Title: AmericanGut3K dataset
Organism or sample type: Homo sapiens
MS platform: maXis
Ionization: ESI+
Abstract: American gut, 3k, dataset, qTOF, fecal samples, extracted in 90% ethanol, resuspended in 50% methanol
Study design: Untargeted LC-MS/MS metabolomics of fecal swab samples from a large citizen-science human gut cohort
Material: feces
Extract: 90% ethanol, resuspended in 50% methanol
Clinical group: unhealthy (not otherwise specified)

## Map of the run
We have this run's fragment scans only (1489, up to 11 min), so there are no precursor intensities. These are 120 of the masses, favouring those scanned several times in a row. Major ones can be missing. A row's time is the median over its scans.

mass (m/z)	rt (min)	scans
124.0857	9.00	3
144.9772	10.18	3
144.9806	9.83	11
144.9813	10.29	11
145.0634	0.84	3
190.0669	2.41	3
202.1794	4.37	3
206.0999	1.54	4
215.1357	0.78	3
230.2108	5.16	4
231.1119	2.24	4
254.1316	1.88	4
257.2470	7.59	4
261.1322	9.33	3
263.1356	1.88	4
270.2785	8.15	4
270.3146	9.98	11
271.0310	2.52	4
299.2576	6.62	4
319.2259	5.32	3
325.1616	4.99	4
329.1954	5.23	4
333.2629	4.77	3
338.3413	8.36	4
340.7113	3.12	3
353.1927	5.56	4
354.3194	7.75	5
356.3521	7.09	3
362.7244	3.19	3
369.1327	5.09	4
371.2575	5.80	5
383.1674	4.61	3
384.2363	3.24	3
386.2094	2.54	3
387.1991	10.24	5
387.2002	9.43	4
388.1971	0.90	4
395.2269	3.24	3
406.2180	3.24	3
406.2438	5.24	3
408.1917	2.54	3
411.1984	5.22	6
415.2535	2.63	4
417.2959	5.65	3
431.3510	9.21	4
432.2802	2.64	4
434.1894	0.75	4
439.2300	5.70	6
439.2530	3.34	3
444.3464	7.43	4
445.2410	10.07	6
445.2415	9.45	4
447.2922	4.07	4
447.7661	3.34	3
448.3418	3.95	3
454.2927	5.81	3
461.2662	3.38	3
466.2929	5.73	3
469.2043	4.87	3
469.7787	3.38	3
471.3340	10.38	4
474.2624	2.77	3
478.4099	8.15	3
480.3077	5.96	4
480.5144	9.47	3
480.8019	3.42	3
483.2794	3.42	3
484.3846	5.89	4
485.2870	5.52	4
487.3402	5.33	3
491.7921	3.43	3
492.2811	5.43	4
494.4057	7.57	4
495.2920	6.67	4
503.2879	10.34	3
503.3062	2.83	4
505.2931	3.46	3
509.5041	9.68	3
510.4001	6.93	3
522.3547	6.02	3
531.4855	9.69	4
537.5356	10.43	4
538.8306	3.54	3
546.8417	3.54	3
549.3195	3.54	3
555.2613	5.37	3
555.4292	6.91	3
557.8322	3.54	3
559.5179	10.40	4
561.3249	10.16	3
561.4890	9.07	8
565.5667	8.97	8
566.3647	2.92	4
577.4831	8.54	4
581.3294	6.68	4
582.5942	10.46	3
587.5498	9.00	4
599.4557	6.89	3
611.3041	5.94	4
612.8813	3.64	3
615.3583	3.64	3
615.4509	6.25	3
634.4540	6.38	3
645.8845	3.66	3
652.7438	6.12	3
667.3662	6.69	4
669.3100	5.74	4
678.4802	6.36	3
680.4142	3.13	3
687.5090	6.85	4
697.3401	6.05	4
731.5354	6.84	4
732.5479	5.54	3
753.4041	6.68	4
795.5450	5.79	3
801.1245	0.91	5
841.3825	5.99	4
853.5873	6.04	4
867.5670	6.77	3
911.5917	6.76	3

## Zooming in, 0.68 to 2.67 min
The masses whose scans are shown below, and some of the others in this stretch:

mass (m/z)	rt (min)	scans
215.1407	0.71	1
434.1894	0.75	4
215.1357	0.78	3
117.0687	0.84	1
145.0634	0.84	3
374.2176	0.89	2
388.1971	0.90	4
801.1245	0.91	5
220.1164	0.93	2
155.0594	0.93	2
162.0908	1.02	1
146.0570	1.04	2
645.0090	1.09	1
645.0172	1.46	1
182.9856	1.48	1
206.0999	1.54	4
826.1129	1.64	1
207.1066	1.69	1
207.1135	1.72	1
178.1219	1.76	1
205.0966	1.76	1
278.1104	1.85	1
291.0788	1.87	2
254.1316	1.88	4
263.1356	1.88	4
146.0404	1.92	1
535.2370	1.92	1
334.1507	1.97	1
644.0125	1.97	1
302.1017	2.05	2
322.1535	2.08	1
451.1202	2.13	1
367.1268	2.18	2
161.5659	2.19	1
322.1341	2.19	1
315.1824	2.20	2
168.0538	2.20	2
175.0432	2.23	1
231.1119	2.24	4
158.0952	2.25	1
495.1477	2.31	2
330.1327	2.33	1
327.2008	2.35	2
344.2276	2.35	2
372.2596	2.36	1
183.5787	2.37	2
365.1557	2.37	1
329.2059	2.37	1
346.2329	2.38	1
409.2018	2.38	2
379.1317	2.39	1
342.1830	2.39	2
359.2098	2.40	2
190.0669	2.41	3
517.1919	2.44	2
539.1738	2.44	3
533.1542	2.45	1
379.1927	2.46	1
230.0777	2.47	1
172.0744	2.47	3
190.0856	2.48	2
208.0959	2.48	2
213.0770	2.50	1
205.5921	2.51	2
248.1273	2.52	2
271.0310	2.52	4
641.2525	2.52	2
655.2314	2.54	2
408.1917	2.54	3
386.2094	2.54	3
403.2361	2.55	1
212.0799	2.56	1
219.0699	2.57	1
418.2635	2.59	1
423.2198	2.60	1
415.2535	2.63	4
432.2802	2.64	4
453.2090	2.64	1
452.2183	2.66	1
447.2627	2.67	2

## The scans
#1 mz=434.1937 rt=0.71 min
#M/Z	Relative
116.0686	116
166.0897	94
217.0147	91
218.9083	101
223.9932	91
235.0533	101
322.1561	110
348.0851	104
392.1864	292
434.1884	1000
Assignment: Unknown.

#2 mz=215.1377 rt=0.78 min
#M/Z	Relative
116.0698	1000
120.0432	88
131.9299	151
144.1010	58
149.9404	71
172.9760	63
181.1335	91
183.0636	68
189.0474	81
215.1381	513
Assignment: Best ion formula, uncertain: C10H19N2O3+.
Fragment ions:
- m/z 116.0698 C5H10NO2+ (C5H9NO lost)
- m/z 120.0432 C7H6NO+
- m/z 144.1010 C7H14NO2+ (C3H5NO lost)
- m/z 215.1381 precursor

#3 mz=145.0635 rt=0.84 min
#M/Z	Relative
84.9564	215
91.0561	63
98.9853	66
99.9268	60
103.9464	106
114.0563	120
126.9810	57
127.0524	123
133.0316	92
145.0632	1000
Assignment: Best ion formula, uncertain: C10H9O+. A better scan would help confirm this.

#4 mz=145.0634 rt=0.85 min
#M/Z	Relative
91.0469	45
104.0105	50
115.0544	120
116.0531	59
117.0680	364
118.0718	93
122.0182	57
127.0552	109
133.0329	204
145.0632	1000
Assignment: Best ion formula, uncertain: C10H9O+. A better scan would help confirm this.

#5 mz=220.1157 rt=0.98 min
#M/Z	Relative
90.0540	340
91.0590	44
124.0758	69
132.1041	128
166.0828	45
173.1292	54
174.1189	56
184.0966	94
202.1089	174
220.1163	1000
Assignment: [M+H]+ of C9H17NO5, probably pantothenic acid, CC(C)(CO)C(O)C(=O)NCCC(=O)O. A better scan would help confirm this.
Fragment ions:
- m/z 90.0540 C3H8NO2+
- m/z 124.0758 C7H10NO+
- m/z 184.0966 C9H14NO3+ (2 H2O lost)
- m/z 220.1163 precursor
Ranked candidates for C9H17NO5 [M+H]+:
- 0.84 pantothenic acid, CC(C)(CO)C(O)C(=O)NCCC(=O)O
- 0.16 something else

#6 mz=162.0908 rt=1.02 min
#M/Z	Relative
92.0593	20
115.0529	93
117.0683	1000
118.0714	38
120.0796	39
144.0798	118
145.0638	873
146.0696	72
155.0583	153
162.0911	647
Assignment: Likely formula C10H11NO ([M+H]+, ion C10H12NO+).
Fragment ions:
- m/z 115.0529 C9H7+ (CH5NO lost)
- m/z 117.0683 C9H9+ (CH3NO lost)
- m/z 144.0798 C10H10N+ (H2O lost)
- m/z 145.0638 C10H9O+ (NH3 lost)
- m/z 162.0911 precursor
Ranked candidates for C10H11NO [M+H]+:
- 0.05 4-phenylpyrrolidin-2-one, O=C1CC(c2ccccc2)CN1
- 0.04 4-phenylbut-3-enamide, NC(=O)CC=Cc1ccccc1
- 0.03 5-phenylpyrrolidin-2-one, O=C1CCC(c2ccccc2)N1
- 0.03 3-(2-methylphenyl)prop-2-enamide, Cc1ccccc1C=CC(N)=O
- 0.85 something else

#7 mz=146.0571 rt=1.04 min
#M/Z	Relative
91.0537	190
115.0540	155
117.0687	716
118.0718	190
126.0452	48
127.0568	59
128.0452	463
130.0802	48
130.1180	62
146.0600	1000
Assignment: Mass differences fit H2O to 128.0452. By mass alone: 91.0537 C7H7+. Commonly read as 91.0537 (benzyl or tropylium), though other structures fit.

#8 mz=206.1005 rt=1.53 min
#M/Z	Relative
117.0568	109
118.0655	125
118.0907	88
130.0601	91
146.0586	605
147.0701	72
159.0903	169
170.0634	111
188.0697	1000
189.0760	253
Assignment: Best ion formula, uncertain: C8H16NO5+. This spectrum alone may not be enough to confirm it.

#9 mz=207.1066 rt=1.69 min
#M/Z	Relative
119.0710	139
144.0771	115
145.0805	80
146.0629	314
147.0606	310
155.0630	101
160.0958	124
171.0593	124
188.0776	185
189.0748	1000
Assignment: Not annotated.

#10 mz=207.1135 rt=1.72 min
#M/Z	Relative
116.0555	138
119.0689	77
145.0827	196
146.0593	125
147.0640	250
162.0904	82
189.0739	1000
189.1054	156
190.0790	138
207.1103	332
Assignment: Unassigned.

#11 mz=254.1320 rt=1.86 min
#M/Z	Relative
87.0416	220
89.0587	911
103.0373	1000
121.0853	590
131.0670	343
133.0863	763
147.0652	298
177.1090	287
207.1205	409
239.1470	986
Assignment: Reads as magnesium adduct ion (MgC8H21N3O3Na+).

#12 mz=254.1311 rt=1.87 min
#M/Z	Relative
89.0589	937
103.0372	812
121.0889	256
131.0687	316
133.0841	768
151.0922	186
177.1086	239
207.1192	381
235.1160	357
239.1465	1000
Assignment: Unknown.

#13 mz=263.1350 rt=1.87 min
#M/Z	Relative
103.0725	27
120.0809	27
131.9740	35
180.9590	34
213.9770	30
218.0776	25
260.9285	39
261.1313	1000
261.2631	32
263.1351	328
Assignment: Best ion formula, uncertain: C12H20N2NaO3+. Another ion of the same compound would help confirm this.

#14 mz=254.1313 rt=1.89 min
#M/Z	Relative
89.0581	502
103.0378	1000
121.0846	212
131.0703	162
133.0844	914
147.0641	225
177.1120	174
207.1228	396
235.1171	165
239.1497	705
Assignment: Reads as magnesium adduct ion (MgC8H21N3O3Na+).

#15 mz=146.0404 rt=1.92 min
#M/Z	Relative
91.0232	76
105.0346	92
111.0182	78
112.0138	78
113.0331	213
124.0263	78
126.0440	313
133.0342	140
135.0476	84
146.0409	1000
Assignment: Unknown.

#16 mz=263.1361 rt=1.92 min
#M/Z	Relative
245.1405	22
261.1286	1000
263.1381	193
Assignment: Best ion formula, uncertain: C12H20N2NaO3+. Another ion of the same compound would help confirm this.

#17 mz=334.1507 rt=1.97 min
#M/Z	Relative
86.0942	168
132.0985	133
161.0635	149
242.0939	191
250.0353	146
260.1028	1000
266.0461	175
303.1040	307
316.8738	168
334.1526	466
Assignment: No confident match or formula.

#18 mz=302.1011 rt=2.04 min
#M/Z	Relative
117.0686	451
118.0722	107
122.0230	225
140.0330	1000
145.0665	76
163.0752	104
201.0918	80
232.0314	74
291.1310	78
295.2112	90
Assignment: Best ion formula, uncertain: C16H16NO5+.
Fragment ions:
- m/z 117.0686 C9H9+
- m/z 122.0230 C6H4NO2+
- m/z 140.0330 C6H6NO3+
- m/z 163.0752 C10H11O2+
Ranked candidates for C16H15NO5 [M+H]+:
- 0.14 COc1ccc(C(=O)C(C)OC(=O)c2cc[n+]([O-])cc2)cc1
- 0.06 COc1ccc(C(=O)C(C)OC(=O)c2cccc[n+]2[O-])cc1
- 0.04 4-(3-nitrophenoxy)-3-phenylbutanoic acid, O=C(O)CC(COc1cccc([N+](=O)[O-])c1)c1ccccc1
- 0.76 something else

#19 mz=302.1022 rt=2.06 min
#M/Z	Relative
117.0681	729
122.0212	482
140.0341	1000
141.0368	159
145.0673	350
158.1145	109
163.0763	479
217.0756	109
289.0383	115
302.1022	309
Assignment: Best ion formula, uncertain: C16H16NO5+.
Fragment ions:
- m/z 117.0681 C9H9+
- m/z 140.0341 C6H6NO3+
- m/z 302.1022 precursor

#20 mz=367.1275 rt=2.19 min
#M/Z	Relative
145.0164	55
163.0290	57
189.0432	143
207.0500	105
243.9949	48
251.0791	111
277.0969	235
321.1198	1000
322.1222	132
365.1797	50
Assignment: Likely formula C20H18N2O5 ([M+H]+, ion C20H19N2O5+). A better scan would help confirm this.
Fragment ions:
- m/z 207.0500 C10H9NO4+•
- m/z 251.0791 C15H11N2O2+
- m/z 277.0969 C17H13N2O2+ (C3H6O3 lost)
- m/z 321.1198 C19H17N2O3+ (CH2O2 lost)

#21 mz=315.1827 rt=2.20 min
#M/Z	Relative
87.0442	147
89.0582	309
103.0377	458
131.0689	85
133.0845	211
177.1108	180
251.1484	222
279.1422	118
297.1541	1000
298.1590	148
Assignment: Reads as magnesium adduct ion (MgC15H31O3S+).

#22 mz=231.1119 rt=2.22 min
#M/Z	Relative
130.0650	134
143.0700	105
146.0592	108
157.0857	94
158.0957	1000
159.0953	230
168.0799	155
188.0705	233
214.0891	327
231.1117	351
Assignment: [M+H]+ of C13H14N2O2, probably Tetrahydroharman-3-carboxylic acid, CC1NC(C(=O)O)Cc2c1[nH]c1ccccc21. Likely class: Harmala alkaloids. A better scan would help confirm this.
Fragment ions:
- m/z 130.0650 C9H8N+ indolylmethyl (quinolinium)
- m/z 146.0592 C9H8NO+ (C4H7NO lost)
- m/z 158.0957 C11H12N+ (C2H3NO2 lost)
- m/z 168.0799 C12H10N+ (CH5NO2 lost)
- m/z 188.0705 C11H10NO2+ (C2H5N lost)
- m/z 231.1117 precursor
Ranked candidates for C13H14N2O2 [M+H]+:
- 0.80 Tetrahydroharman-3-carboxylic acid, CC1NC(C(=O)O)Cc2c1[nH]c1ccccc21
- 0.20 something else

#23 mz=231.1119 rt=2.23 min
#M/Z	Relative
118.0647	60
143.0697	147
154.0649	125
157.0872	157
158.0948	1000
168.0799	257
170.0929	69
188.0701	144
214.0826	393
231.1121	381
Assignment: [M+H]+ of C13H14N2O2; best candidate, uncertain: Tetrahydroharman-3-carboxylic acid, CC1NC(C(=O)O)Cc2c1[nH]c1ccccc21. A better scan would help confirm this.
Fragment ions:
- m/z 118.0647 C8H8N+
- m/z 154.0649 C11H8N+ (C2H7NO2 lost)
- m/z 157.0872 C11H11N+•
- m/z 158.0948 C11H12N+ (C2H3NO2 lost)
- m/z 168.0799 C12H10N+ (CH5NO2 lost)
- m/z 188.0701 C11H10NO2+ (C2H5N lost)
- m/z 231.1121 precursor
Ranked candidates for C13H14N2O2 [M+H]+:
- 0.68 Tetrahydroharman-3-carboxylic acid, CC1NC(C(=O)O)Cc2c1[nH]c1ccccc21
- 0.03 CC1c2c([nH]c3ccccc23)CNC1C(=O)O
- 0.29 something else

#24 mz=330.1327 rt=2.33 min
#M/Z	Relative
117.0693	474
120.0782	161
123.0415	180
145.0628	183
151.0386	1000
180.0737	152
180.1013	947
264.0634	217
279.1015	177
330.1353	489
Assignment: Likely formula C18H19NO5 ([M+H]+, ion C18H20NO5+).
Fragment ions:
- m/z 117.0693 C9H9+
- m/z 151.0386 C8H7O3+
- m/z 180.1013 C10H14NO2+
- m/z 264.0634 C16H10NO3+
- m/z 330.1353 precursor

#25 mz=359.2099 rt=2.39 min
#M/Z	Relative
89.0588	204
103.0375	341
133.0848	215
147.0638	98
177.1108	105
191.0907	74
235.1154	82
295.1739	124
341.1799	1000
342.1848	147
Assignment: Reads as magnesium adduct ion (MgC17H35O4S+).

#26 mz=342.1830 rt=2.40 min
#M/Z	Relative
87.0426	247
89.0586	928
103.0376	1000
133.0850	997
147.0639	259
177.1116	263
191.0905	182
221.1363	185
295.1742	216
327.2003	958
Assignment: Reads as magnesium adduct ion (MgC18H28N3S+).

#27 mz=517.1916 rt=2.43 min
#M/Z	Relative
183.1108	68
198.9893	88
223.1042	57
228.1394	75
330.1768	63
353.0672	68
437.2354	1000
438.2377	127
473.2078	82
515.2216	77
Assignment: Best ion formula, uncertain: C18H38NaO13S+. Another ion of the same compound would help confirm this.
Fragment ions:
- m/z 198.9893 C4H7O7S+
- m/z 437.2354 C18H38NaO10+ (SO3 lost)

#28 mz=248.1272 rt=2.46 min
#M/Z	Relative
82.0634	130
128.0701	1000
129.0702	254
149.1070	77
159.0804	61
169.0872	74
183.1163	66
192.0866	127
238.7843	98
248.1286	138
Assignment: Best ion formula, uncertain: C14H18NO3+.
Fragment ions:
- m/z 128.0701 C6H10NO2+
- m/z 129.0702 C10H9+
- m/z 159.0804 C11H11O+ (C3H7NO2 lost)
- m/z 248.1286 precursor
Ranked candidates for C14H17NO3 [M+H]+:
- 0.12 CC1C(=O)N2C(COC2(C)c2ccccc2)C1O
- 0.04 3-(1-oxo-1-phenylpentan-3-yl)-1,3-oxazolidin-2-one, CCC(CC(=O)c1ccccc1)N1CCOC1=O
- 0.84 something else

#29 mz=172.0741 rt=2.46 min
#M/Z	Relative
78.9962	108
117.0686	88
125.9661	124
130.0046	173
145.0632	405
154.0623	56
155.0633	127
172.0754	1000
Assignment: Best ion formula, uncertain: C11H10NO+. A better scan would help confirm this.

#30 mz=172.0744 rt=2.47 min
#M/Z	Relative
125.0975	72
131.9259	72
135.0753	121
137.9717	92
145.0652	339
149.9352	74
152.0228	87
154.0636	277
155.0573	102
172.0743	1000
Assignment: Best ion formula, uncertain: C11H10NO+. A better scan would help confirm this.

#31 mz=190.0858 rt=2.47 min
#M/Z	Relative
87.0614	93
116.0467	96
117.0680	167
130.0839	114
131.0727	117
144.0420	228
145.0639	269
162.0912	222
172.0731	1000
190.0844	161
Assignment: Best ion formula, uncertain: C11H12NO2+. Another ion of the same compound would help confirm this.

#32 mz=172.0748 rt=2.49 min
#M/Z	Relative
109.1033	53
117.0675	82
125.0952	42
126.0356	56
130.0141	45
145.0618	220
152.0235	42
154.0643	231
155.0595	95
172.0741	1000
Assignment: Likely formula C11H9NO ([M+H]+, ion C11H10NO+).

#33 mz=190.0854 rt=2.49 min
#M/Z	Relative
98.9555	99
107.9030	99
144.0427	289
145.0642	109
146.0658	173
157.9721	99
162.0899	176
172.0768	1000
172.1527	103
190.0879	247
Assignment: Best ion formula, uncertain: C11H12NO2+.

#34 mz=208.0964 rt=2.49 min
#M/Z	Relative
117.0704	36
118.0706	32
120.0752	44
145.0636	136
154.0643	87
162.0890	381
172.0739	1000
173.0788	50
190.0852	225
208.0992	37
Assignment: Best ion formula, uncertain: C11H14NO3+. A better scan would help confirm this.
Fragment ions:
- m/z 145.0636 C10H9O+ (CH5NO2 lost)
- m/z 154.0643 C11H8N+ (3 H2O lost)
- m/z 172.0739 C11H10NO+ (2 H2O lost)
- m/z 190.0852 C11H12NO2+ (H2O lost)

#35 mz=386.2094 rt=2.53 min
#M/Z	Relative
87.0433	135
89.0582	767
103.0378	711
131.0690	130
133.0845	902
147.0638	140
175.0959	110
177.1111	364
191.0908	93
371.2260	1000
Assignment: Reads as magnesium adduct ion (MgC13H34N2O9+).

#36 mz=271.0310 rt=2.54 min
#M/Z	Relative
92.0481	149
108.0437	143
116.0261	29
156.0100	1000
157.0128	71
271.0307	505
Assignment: Neutral formula C9H10N4O2S2 ([M+H]+); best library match sulfamethizole, SMILES Cc1nnc(NS(=O)(=O)c2ccc(N)cc2)s1.
Fragment ions:
- m/z 92.0481 C6H6N+ (*c1ccc(N)cc1)
- m/z 108.0437 C6H6NO+
- m/z 116.0261 C3H6N3S+
- m/z 156.0100 C6H6NO2S+ (*S(=O)(=O)c1ccc(N)cc1)
- m/z 271.0307 precursor

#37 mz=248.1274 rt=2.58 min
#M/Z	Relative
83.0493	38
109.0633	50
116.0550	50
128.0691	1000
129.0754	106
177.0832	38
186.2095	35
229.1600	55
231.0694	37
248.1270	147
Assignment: Best ion formula, uncertain: C14H18NO3+.
Fragment ions:
- m/z 109.0633 C7H9O+
- m/z 128.0691 C6H10NO2+
- m/z 248.1270 precursor

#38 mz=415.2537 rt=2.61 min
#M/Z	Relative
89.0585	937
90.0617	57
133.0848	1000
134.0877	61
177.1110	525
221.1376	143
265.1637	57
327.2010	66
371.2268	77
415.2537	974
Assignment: [M+H]+, C18H38O10, OCCOCCOCCOCCOCCOCCOCCOCCOCCO, Nonaethylene glycol [level 2].
Fragment ions:
- m/z 89.0585 C4H9O2+ (*CCOCCO)
- m/z 133.0848 C6H13O3+ (*CCOCCOCCO)
- m/z 221.1376 C10H21O5+ (*CCOCCOCCOCCOCCO)
- m/z 265.1637 C12H25O6+ (*CCOCCOCCOCCOCCOCCO)
- m/z 327.2010 C14H31O8+ (*OCCOCCOCCOCCOCCOCCOCCO)
- m/z 371.2268 C16H35O9+ (C2H4O lost)
- m/z 415.2537 precursor

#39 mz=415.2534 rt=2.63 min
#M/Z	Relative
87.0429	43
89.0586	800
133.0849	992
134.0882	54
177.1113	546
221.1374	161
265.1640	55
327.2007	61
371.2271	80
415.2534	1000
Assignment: [M+H]+, C18H38O10, OCCOCCOCCOCCOCCOCCOCCOCCOCCO, Nonaethylene glycol [level 2]. Class: Organooxygen compounds.
Fragment ions:
- m/z 87.0429 C4H7O2+
- m/z 89.0586 C4H9O2+ (*CCOCCO)
- m/z 133.0849 C6H13O3+ (*CCOCCOCCO)
- m/z 221.1374 C10H21O5+ (*CCOCCOCCOCCOCCO)
- m/z 265.1640 C12H25O6+ (*CCOCCOCCOCCOCCOCCO)
- m/z 327.2007 C14H31O8+ (*OCCOCCOCCOCCOCCOCCOCCO)
- m/z 371.2271 C16H35O9+ (C2H4O lost)
- m/z 415.2534 precursor

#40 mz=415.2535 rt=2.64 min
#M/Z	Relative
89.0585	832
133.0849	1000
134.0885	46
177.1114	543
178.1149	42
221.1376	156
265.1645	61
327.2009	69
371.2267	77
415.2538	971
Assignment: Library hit: Nonaethylene glycol; C18H38O10; [M+H]+; OCCOCCOCCOCCOCCOCCOCCOCCOCCO. No standard was run, so an isomer is possible. (Organooxygen compounds).
Fragment ions:
- m/z 89.0585 C4H9O2+ (*CCOCCO)
- m/z 133.0849 C6H13O3+ (*CCOCCOCCO)
- m/z 221.1376 C10H21O5+ (*CCOCCOCCOCCOCCO)
- m/z 265.1645 C12H25O6+ (*CCOCCOCCOCCOCCOCCO)
- m/z 327.2009 C14H31O8+ (*OCCOCCOCCOCCOCCOCCOCCO)
- m/z 371.2267 C16H35O9+ (C2H4O lost)
- m/z 415.2538 precursor

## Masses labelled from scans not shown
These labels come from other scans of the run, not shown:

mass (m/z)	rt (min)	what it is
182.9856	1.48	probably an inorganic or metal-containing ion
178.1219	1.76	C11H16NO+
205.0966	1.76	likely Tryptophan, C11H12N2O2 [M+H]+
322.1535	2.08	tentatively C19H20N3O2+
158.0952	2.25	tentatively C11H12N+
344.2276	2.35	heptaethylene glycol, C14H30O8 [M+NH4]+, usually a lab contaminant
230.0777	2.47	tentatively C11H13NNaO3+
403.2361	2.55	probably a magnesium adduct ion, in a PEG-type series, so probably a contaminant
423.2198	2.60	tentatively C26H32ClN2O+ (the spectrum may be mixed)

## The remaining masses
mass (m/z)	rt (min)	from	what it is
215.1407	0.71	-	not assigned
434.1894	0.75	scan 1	not assigned
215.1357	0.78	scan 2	tentatively C10H19N2O3+
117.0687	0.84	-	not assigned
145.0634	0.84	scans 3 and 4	tentatively C10H9O+
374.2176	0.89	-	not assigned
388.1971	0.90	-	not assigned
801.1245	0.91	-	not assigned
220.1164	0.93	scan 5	likely pantothenic acid, C9H17NO5 [M+H]+
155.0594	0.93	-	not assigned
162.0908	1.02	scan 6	probably C10H11NO [M+H]+
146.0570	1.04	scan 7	not assigned
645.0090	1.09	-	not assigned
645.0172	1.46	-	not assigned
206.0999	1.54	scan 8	tentatively C8H16NO5+
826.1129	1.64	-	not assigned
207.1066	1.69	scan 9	not assigned
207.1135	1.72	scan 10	not assigned
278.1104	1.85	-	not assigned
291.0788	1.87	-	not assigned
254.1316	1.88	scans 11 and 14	probably a magnesium adduct ion
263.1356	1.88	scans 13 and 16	tentatively C12H20N2NaO3+
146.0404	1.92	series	probably a PEG-type polymer or detergent, in a series with steps of C2H4O
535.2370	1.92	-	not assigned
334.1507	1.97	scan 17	not assigned
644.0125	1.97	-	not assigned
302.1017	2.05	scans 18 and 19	tentatively C16H16NO5+
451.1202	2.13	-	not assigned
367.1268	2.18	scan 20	probably C20H18N2O5 [M+H]+
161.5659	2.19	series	probably a PEG-type polymer or detergent, in a series with steps of C2H4O
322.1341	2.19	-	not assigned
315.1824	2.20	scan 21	probably a magnesium adduct ion, in a PEG-type series, so probably a contaminant
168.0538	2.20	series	probably a PEG-type polymer or detergent, in a series with steps of C2H4O
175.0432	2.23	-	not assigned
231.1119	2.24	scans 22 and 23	likely Tetrahydroharman-3-carboxylic acid, C13H14N2O2 [M+H]+
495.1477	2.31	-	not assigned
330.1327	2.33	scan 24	probably C18H19NO5 [M+H]+
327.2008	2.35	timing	probably [M+H]+ of the molecule that gives 344.2276 (heptaethylene glycol), usually a lab contaminant
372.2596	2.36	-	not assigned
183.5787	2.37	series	probably a PEG-type polymer or detergent, in a series with steps of C2H4O
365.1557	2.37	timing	probably [M+K]+ of the molecule that gives 344.2276 (heptaethylene glycol), usually a lab contaminant
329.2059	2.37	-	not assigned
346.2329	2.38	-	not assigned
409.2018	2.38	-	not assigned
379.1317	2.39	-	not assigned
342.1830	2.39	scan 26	probably a magnesium adduct ion, in a PEG-type series, so probably a contaminant
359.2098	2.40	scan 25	probably a magnesium adduct ion, in a PEG-type series, so probably a contaminant
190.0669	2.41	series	probably a PEG-type polymer or detergent, in a series with steps of C2H4O
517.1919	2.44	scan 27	tentatively C18H38NaO13S+
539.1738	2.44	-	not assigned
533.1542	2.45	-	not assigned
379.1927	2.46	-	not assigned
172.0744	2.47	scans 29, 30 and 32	probably C11H9NO [M+H]+
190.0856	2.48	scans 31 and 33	tentatively C11H12NO2+
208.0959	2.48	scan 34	tentatively C11H14NO3+
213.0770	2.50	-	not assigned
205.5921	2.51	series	probably a PEG-type polymer or detergent, in a series with steps of C2H4O
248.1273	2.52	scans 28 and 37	tentatively C14H18NO3+
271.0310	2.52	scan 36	putatively sulfamethizole, C9H10N4O2S2 [M+H]+, often an added standard
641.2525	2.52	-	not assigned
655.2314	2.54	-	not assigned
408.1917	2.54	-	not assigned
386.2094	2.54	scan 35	probably a magnesium adduct ion, in a PEG-type series, so probably a contaminant
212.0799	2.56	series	probably a PEG-type polymer or detergent, in a series with steps of C2H4O
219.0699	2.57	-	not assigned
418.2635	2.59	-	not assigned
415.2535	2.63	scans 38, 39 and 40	putatively Nonaethylene glycol, C18H38O10 [M+H]+, usually a lab contaminant
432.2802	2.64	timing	probably [M+NH4]+ of the molecule that gives 415.2535 (putatively Nonaethylene glycol), usually a lab contaminant
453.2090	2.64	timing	probably [M+K]+ of the molecule that gives 415.2535 (putatively Nonaethylene glycol), usually a lab contaminant
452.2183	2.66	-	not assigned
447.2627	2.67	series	probably a PEG-type polymer or detergent, in a series with steps of C2H4O

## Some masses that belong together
- At 2.35 min, 3 masses probably come from one molecule, heptaethylene glycol (C14H30O8), usually a lab contaminant: 344.2276 [M+NH4]+, 327.2008 [M+H]+ and 365.1557 [M+K]+.
- At 2.63 min, 3 masses probably come from one molecule, putatively Nonaethylene glycol (C18H38O10), usually a lab contaminant: 415.2535 [M+H]+, 432.2802 [M+NH4]+ and 453.2090 [M+K]+.